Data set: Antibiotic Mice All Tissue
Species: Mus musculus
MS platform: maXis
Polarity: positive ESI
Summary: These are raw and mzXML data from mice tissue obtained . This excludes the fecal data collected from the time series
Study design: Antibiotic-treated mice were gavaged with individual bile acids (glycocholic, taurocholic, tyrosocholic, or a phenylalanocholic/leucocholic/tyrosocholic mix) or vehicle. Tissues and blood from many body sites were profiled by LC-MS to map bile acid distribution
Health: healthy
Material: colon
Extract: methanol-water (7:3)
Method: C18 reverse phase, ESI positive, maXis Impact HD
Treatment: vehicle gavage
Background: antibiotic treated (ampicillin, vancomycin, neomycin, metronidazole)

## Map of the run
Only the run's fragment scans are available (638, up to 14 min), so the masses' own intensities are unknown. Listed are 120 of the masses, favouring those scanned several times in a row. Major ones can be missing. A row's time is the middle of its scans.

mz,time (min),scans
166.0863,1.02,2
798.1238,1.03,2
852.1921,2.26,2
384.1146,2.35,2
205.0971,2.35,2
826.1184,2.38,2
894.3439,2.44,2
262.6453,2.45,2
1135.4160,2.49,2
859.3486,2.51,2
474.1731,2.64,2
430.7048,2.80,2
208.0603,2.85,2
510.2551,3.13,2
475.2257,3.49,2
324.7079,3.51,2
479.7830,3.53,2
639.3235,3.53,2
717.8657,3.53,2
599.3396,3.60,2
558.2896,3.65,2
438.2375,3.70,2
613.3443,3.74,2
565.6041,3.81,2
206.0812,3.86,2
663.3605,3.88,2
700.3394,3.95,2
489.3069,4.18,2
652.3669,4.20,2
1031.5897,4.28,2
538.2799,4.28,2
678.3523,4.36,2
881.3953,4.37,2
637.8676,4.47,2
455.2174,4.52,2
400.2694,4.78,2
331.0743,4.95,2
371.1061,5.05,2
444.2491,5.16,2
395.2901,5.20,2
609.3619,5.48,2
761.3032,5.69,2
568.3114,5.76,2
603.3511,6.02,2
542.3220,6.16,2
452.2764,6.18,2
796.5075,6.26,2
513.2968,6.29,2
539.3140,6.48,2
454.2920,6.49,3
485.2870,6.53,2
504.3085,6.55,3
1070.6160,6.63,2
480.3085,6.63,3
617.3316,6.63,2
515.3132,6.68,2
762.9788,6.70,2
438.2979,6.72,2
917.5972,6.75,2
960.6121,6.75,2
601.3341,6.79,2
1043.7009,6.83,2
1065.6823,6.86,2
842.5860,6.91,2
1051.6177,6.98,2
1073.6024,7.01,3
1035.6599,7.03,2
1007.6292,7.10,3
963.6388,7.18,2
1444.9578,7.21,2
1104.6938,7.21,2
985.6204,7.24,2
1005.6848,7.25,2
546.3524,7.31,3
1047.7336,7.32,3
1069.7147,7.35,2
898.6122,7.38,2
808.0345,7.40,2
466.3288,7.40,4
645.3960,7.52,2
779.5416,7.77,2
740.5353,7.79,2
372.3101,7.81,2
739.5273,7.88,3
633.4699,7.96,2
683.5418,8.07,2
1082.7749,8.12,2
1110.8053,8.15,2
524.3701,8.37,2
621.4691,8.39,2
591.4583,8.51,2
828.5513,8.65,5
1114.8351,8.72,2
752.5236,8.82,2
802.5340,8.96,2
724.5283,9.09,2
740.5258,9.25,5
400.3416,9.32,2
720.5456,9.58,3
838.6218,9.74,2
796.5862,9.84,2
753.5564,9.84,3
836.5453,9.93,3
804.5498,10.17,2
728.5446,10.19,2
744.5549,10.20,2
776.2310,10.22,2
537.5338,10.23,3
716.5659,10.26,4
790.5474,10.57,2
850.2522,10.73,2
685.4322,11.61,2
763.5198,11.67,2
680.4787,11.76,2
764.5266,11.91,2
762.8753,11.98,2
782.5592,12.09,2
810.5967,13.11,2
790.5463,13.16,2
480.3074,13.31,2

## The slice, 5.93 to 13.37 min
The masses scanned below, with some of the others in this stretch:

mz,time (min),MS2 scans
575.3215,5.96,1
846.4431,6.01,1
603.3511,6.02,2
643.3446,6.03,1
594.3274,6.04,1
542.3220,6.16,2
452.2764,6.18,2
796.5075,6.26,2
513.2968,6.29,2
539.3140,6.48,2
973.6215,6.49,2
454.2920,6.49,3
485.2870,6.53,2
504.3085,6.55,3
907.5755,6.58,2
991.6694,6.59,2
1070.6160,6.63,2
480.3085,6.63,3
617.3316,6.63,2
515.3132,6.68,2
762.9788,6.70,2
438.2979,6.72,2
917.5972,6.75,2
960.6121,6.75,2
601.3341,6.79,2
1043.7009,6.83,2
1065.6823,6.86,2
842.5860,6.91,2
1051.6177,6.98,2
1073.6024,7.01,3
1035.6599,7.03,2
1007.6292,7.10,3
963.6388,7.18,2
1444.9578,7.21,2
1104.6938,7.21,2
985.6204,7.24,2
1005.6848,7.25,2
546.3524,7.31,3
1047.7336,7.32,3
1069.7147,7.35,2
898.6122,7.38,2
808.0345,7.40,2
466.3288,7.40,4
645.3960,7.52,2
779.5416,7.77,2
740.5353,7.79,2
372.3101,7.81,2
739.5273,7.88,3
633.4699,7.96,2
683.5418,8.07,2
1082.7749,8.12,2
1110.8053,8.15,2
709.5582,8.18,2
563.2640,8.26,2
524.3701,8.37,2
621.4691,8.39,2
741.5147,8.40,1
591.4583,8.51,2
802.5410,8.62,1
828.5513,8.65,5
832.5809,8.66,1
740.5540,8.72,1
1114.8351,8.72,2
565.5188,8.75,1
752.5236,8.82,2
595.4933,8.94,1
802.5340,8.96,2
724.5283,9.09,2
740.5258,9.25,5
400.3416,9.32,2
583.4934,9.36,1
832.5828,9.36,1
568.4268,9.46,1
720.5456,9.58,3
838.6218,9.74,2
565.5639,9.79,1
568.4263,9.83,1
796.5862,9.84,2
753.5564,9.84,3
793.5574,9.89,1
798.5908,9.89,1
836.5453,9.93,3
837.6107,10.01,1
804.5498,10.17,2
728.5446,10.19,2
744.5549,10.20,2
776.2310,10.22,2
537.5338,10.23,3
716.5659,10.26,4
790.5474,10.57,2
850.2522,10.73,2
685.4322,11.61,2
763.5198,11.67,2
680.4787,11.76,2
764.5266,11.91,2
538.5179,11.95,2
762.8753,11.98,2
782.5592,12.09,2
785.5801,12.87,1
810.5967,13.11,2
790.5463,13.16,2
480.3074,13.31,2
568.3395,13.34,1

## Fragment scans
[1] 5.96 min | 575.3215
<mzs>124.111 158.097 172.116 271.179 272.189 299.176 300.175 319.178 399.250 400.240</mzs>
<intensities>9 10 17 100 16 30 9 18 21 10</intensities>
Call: Tentative composition C33H43N4O5+.
Possible structures for C33H42N4O5 [M+H]+ (probability): NC(Cc1ccccc1)C(=O)N1C(C(=O)N2CCCC2C(=O)NC(CC(=O)O)Cc2ccccc2)CC2CCCCC21: 0.23; O=C(CC(Cc1ccccc1)NC(=O)C1CC2CCCCC2N1)NC(Cc1ccccc1)C(=O)N1CCCC1C(=O)O: 0.05; not listed: 0.72
Fragment ions: 271.179 = C17H23N2O+; 299.176 = C18H23N2O2+; 300.175 = C22H22N+; 319.178 = C18H25NO4+•; 399.250 = C23H33N3O3+•; 400.240 = C28H32O2+•

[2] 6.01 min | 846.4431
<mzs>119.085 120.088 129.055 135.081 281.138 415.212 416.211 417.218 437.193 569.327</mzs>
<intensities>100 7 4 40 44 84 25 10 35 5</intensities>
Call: Tentative composition C48H64NO12+. Another ion of the same compound would help confirm this.
Fragment ions: 119.085 = C9H11+; 129.055 = C6H9O3+; 135.081 = C9H11O+; 281.138 = C15H21O5+; 415.212 = C24H31O6+; 416.211 = C16H34NO11+; 569.327 = C37H45O5+

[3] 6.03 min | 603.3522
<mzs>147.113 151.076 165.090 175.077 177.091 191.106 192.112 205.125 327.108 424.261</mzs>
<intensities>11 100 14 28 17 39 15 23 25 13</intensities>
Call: Tentative composition C34H51O9+.
Fragment ions: 151.076 = C9H11O2+; 165.090 = C10H13O2+; 177.091 = C11H13O2+; 191.106 = C12H15O2+; 424.261 = C27H36O4+•

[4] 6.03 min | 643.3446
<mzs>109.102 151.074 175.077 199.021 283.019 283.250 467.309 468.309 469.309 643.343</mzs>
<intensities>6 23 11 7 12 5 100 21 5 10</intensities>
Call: Tentative composition C34H52NaO10+. This scan alone may not settle the call.

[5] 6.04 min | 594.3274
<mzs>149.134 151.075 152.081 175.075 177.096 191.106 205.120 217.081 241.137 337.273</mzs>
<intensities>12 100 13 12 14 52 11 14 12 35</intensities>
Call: Tentative composition C31H48NO10+. Another ion of the same compound would help confirm this.
Fragment ions: 151.075 = C9H11O2+; 175.075 = C11H11O2+; 191.106 = C12H15O2+; 337.273 = C21H37O3+

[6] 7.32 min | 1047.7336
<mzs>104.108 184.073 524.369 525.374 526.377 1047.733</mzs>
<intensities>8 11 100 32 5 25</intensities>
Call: The ion is C52H109N2O14P2+. Some main peaks are unassigned, so the spectrum may be mixed.

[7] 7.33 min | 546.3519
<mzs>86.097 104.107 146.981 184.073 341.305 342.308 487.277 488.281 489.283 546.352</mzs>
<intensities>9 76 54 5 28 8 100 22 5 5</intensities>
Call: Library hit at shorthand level: LPC 18:0 | C26H54NO7P | [M+Na]+.
Fragment ions: 86.097 = C5H12N+; 104.107 = C5H14NO+; 146.981 = C2H5NaO4P+; 341.305 = C21H41O3+; 487.277 = C23H45NaO7P+ loss of C3H9N; 546.352 = C26H54NNaO7P+ (precursor)

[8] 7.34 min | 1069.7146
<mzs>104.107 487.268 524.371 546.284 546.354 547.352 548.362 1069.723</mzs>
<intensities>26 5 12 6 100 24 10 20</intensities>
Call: Appears at about the same time as scan 7, and together they fit one molecule, C26H54NO7P, as [M+Na]+ there and [2M+Na]+ here. So this ion is probably C52H108N2NaO14P2+.

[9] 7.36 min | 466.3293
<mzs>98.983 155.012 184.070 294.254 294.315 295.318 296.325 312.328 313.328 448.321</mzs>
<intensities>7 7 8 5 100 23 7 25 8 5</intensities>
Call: Probably LPE O-18:1, C23H48NO6P, as [M+H]+. This scan alone may not settle the call.
Fragment ions: 98.983 = H4O4P+; 294.315 = C20H40N+

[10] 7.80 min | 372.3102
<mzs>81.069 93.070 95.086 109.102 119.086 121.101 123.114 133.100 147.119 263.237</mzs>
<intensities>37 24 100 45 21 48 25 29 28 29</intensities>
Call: Probably MG 18:2, C21H38O4, as [M+NH4]+.
Fragment ions: 81.069 = C6H9+; 93.070 = C7H9+; 95.086 = C7H11+; 109.102 = C8H13+; 119.086 = C9H11+; 121.101 = C9H13+; 133.100 = C10H13+; 263.237 = C18H31O+

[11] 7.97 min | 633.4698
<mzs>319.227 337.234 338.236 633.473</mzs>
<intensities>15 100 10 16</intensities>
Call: Likely formula C36H66O7 ([M+Na]+, ion C36H66NaO7+).
Possible structures for C36H66O7 [M+Na]+ (probability): CCCCCC=CCC(O)C(O)CCCCCCCC(=O)OC(CCCCCCCC(=O)O)C(O)CC=CCCCCC (in silico): 0.06; CCCCCC=CCC(O)C(O)CCCCCCCC(=O)OC(CC=CCCCCC)C(O)CCCCCCCC(=O)O (in silico): 0.03; CCCCCCC(O)CC=CCCCCCCC(O)C(=O)OC(CCCCCCC=CCC(O)CCCCCC)C(=O)O (in silico): 0.03; not listed: 0.88
Fragment ions: 319.227 = C20H31O3+; 337.234 = C18H34NaO4+; 633.473 = C36H66NaO7+ (precursor)

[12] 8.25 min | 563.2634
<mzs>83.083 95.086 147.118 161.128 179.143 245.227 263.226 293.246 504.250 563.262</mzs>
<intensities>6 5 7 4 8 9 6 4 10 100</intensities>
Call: Fragments with one fitting formula: 95.086 C7H11+. No formula scored well. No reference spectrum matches.

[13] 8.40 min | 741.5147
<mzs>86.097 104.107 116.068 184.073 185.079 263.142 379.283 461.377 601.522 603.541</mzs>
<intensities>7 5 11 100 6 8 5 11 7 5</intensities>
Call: Tentative composition C40H74N2O8P+. This scan alone may not settle the call.
Fragment ions: 86.097 = C5H12N+; 104.107 = C5H14NO+; 184.073 = C5H15NO4P+; 263.142 = C19H19O+; 379.283 = C23H39O4+

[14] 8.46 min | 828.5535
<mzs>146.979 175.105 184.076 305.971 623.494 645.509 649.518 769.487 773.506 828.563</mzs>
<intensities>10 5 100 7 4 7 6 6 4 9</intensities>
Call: Likely formula C48H78NO8P ([M+H]+, ion C48H79NO8P+).
Fragment ions: 184.076 = C12H10NO+; 649.518 = C43H69O4+

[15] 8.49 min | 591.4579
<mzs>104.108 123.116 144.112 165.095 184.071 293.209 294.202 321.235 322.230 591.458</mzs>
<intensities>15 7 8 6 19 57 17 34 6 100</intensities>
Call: Fragments with one fitting formula: 144.112 C6H14N3O+, 123.116 C9H15+. No formula scored well. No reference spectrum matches.

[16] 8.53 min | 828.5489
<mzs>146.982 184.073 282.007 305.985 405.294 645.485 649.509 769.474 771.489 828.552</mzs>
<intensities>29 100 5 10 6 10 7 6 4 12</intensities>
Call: Tentative composition C46H80NNaO8P+. This scan alone may not settle the call.
Fragment ions: 146.982 = C2H5NaO4P+; 769.474 = C43H71NaO8P+ loss of C3H9N; 771.489 = C43H73NaO8P+ loss of C3H7N; 828.552 = C46H80NNaO8P+ (precursor)

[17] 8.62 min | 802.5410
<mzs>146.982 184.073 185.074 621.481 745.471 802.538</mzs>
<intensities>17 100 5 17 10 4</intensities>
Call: A weak lead: PC 38:8, C46H76NO8P, [M+H]+. This scan alone may not settle the call.
Fragment ions: 184.073 = C5H15NO4P+; 802.538 = C46H77NO8P+ (precursor)

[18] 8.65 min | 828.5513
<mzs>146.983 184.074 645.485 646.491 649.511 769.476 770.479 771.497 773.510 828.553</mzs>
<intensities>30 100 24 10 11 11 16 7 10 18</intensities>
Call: Tentative composition C46H80NNaO8P+.
Fragment ions: 769.476 = C43H71NaO8P+ loss of C3H9N; 828.553 = C46H80NNaO8P+ (precursor)

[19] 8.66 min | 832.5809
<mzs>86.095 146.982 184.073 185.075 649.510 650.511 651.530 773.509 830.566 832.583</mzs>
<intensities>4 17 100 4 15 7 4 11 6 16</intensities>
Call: Tentative composition C46H84NNaO8P+.
Fragment ions: 146.982 = C2H5NaO4P+; 773.509 = C43H75NaO8P+ loss of C3H9N; 832.583 = C46H84NNaO8P+ (precursor)

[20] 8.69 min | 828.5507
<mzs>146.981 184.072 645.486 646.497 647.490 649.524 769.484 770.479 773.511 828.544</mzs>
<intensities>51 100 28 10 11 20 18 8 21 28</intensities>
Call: Tentative composition C46H80NNaO8P+. Likely class: Glycerophospholipids.
Fragment ions: 146.981 = C2H5NaO4P+; 828.544 = C46H80NNaO8P+ (precursor)

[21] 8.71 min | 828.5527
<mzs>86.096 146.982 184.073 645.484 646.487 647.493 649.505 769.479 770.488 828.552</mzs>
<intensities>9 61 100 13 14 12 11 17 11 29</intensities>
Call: Tentative composition C46H80NNaO8P+. Likely class: Glycerophospholipids.
Fragment ions: 86.096 = C5H12N+; 146.982 = C2H5NaO4P+; 769.479 = C43H71NaO8P+ loss of C3H9N; 828.552 = C46H80NNaO8P+ (precursor)

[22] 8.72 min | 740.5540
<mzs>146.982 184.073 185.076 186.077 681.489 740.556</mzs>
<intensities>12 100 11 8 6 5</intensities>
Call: Probably PC O-34:4, C42H78NO7P, as [M+H]+.
Fragment ions: 184.073 = C5H15NO4P+; 740.556 = C42H79NO7P+ (precursor)

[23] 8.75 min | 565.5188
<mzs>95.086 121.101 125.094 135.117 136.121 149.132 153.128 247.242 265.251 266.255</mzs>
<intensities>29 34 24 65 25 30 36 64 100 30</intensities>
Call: The ion is C36H69O4+.

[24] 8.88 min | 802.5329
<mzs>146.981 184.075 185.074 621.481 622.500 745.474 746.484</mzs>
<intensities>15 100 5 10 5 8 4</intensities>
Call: Tentative composition C46H77NO8P+. This scan alone may not settle the call.
Fragment ions: 184.075 = C12H10NO+

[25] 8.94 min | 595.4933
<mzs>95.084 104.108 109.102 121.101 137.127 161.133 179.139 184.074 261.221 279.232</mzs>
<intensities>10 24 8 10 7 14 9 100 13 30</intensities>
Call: Fragments with one fitting formula: 161.133 C12H17+, 121.101 C9H13+. No formula scored well. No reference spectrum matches.

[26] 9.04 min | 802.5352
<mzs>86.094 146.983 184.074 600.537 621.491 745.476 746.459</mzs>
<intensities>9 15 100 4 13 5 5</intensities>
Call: Tentative composition C46H77NO8P+.
Fragment ions: 146.983 = C4H4O4P+; 184.074 = C5H15NO4P+; 621.491 = C44H63NO+•; 745.476 = C43H70O8P+ loss of C3H7N

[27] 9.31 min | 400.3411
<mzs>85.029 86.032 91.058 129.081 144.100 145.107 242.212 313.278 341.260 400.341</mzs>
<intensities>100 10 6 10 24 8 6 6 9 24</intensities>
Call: Tentative composition C23H46NO4+.
Fragment ions: 85.029 = C4H5O2+; 400.341 = C23H46NO4+ (precursor)

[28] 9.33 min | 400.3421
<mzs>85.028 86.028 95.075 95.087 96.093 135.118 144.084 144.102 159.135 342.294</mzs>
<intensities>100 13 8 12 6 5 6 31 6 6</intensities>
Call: The ion is C23H46NO4+. Likely class: Fatty Acyls. This scan alone may not settle the call.
Fragment ions: 85.028 = C4H5O2+; 144.102 = C7H14NO2+

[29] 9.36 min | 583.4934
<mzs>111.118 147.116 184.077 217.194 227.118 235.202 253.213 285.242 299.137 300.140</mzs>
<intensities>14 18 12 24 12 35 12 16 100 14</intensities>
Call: Fragments with one fitting formula: 147.116 C11H15+. No formula scored well. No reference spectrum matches.

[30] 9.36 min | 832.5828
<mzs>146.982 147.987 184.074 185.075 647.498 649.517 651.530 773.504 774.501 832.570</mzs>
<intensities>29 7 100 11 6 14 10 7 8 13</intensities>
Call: Likely formula C48H82NO8P ([M+H]+, ion C48H83NO8P+). This scan alone may not settle the call.
Fragment ions: 184.074 = C5H15NO4P+; 647.498 = C36H72O7P+; 651.530 = C36H76O7P+

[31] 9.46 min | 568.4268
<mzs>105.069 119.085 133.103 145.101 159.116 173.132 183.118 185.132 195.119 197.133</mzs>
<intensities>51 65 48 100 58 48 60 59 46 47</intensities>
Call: Fragments with one fitting formula: 173.132 C13H17+, 159.116 C12H15+, 145.101 C11H13+, 119.085 C9H11+, 105.069 C8H9+. No formula scored well. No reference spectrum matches.

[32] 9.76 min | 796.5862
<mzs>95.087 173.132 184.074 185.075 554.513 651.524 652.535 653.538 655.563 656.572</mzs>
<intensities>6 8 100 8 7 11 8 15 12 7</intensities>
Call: Tentative composition C45H83NO8P+. Likely class: Glycerophospholipids.
Fragment ions: 173.132 = C13H17+; 184.074 = C5H15NO4P+; 554.513 = C34H68NO4+; 653.538 = C42H71NO4+•; 655.563 = C43H75O4+; 656.572 = C39H79NO4P+

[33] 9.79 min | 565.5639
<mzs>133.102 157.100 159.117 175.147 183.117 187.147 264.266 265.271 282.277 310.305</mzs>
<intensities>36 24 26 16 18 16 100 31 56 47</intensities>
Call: Tentative composition C36H73N2O2+. This scan alone may not settle the call.

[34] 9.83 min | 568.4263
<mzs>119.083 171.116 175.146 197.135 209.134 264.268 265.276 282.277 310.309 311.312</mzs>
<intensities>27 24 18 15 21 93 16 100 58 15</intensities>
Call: No formula scored well. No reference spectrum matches.

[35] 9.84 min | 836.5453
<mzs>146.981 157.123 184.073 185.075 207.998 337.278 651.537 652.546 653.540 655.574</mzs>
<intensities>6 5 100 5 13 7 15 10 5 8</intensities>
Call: Tentative composition C46H79NO10P+.
Fragment ions: 184.073 = C5H15NO4P+

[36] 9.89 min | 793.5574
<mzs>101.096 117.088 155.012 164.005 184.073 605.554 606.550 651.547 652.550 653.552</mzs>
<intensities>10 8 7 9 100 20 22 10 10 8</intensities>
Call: Tentative composition C45H79NO8P+. The selected precursor is its M+1 isotope peak.

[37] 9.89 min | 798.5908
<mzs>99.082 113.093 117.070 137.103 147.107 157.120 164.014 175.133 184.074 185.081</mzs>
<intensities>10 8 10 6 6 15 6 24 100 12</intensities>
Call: Tentative composition C45H83NO8P+.

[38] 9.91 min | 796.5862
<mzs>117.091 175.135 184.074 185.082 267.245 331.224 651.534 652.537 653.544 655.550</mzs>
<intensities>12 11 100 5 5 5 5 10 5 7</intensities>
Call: Tentative composition C45H83NO8P+. This scan alone may not settle the call.

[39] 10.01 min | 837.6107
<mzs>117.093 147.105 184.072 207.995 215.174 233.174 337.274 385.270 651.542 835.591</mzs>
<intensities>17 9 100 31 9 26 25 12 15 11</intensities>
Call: Likely formula C47H82NO8P ([M+NH4]+, ion C47H86N2O8P+).
Fragment ions: 184.072 = C5H15NO4P+; 233.174 = C12H25O4+; 337.274 = C21H37O3+

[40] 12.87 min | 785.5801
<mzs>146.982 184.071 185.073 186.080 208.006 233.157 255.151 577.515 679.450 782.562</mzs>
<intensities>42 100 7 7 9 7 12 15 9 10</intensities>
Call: Tentative composition C43H82N2O8P+.

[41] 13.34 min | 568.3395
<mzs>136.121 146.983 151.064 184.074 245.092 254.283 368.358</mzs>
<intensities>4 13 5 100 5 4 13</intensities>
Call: Tentative composition C30H51NO7P+.

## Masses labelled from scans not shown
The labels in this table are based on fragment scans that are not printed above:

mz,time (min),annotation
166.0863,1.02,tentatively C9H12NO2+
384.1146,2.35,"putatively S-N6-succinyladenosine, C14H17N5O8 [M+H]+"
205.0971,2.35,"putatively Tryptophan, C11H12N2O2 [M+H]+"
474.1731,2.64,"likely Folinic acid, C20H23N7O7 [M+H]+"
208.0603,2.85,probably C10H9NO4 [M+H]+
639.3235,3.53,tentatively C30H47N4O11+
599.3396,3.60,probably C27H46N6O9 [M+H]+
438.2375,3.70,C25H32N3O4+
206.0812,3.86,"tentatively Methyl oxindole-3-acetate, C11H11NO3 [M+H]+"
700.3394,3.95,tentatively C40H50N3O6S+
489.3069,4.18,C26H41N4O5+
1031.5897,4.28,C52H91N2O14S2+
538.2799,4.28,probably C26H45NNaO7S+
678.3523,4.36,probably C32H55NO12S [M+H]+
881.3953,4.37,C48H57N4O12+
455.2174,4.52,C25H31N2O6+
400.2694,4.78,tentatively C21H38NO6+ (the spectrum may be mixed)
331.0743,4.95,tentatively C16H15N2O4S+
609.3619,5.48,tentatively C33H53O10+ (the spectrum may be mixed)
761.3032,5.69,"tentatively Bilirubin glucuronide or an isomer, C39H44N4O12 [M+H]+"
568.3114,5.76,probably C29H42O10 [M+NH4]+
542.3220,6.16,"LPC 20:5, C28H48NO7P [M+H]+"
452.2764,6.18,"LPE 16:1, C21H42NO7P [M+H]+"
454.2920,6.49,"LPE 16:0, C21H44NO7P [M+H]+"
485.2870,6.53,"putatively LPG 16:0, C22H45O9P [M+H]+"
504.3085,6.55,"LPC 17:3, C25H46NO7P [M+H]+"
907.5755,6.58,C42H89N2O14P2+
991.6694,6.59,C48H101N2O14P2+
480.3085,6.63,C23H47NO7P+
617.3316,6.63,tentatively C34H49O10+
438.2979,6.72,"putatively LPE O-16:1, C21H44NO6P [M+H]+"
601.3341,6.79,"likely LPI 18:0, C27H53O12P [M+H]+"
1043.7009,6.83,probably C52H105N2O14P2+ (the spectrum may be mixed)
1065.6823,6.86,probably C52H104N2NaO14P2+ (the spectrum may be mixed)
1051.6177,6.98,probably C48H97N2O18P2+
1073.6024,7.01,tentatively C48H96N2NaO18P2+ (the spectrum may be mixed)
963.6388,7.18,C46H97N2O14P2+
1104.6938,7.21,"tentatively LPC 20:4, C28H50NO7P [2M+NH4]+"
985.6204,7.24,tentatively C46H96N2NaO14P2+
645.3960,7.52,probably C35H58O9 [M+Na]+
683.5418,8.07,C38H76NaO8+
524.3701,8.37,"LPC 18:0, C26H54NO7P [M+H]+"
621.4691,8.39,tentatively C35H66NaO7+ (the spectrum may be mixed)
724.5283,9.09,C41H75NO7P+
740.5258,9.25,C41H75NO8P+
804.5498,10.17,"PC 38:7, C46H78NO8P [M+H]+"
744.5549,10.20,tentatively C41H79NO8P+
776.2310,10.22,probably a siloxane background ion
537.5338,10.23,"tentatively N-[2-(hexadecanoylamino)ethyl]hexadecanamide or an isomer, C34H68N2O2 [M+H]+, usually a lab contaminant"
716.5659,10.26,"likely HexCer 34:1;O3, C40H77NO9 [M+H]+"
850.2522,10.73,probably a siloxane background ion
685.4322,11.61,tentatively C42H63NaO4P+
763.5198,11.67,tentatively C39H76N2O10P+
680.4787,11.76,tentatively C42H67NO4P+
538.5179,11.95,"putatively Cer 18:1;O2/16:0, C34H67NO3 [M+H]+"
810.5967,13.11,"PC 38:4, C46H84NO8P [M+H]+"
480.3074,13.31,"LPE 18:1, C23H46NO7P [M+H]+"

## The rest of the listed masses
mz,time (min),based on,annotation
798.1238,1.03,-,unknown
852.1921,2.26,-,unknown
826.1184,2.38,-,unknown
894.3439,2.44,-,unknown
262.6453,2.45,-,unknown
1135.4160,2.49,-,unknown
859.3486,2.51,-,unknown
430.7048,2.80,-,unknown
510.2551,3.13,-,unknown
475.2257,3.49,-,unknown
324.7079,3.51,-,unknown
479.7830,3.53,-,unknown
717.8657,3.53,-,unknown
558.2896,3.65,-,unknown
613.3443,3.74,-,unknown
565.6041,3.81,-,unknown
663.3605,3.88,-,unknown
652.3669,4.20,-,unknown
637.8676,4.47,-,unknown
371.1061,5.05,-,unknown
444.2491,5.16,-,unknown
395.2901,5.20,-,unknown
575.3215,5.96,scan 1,tentatively C33H43N4O5+
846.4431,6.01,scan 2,tentatively C48H64NO12+
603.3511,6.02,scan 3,tentatively C34H51O9+
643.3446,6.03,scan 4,tentatively C34H52NaO10+
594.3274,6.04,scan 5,tentatively C31H48NO10+
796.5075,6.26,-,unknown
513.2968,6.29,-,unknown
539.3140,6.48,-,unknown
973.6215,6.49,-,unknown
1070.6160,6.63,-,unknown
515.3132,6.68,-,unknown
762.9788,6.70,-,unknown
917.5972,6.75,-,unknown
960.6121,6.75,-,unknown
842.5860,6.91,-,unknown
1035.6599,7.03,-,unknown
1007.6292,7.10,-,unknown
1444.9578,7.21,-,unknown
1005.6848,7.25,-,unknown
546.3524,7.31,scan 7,"putatively LPC 18:0, C26H54NO7P [M+Na]+"
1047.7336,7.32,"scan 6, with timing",probably [2M+H]+ of the molecule that gives 546.3524 (putatively LPC 18:0)
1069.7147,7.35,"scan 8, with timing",probably [2M+Na]+ of the molecule that gives 546.3524 (putatively LPC 18:0)
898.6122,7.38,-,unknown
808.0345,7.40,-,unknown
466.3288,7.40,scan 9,"likely LPE O-18:1, C23H48NO6P [M+H]+"
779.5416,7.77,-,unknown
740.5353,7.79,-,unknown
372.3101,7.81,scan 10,"likely MG 18:2, C21H38O4 [M+NH4]+"
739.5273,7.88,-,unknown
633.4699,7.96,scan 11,probably C36H66O7 [M+Na]+
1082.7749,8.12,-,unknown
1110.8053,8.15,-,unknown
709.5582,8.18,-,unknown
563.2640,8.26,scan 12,unknown
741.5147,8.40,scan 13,tentatively C40H74N2O8P+
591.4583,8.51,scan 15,unknown
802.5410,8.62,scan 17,"tentatively PC 38:8, C46H76NO8P [M+H]+"
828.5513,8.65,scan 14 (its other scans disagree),probably C48H78NO8P [M+H]+
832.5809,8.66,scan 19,tentatively C46H84NNaO8P+
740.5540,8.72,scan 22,"likely PC O-34:4, C42H78NO7P [M+H]+"
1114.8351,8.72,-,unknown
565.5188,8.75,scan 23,probably C36H69O4+
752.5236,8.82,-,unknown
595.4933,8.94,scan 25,unknown
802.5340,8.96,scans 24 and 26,tentatively C46H77NO8P+
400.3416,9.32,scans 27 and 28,tentatively C23H46NO4+
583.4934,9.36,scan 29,unknown
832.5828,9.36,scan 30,probably C48H82NO8P [M+H]+
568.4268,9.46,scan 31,unknown
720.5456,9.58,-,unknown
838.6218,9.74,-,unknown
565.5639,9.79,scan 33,tentatively C36H73N2O2+
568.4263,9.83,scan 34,unknown
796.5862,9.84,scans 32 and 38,tentatively C45H83NO8P+
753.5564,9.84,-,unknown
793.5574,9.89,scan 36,perhaps an isotope peak of C45H79NO8P+
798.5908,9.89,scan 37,perhaps an isotope peak of C45H83NO8P+
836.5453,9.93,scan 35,tentatively C46H79NO10P+
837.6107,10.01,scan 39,probably C47H82NO8P [M+NH4]+
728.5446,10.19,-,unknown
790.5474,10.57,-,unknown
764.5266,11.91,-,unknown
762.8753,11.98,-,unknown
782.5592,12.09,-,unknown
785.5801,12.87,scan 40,tentatively C43H82N2O8P+
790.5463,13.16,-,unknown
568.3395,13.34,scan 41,tentatively C30H51NO7P+

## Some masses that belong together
- At 7.31 min, 3 masses probably come from one molecule, putatively LPC 18:0 (C26H54NO7P): 546.3524 [M+Na]+, 1047.7336 [2M+H]+ and 1069.7147 [2M+Na]+.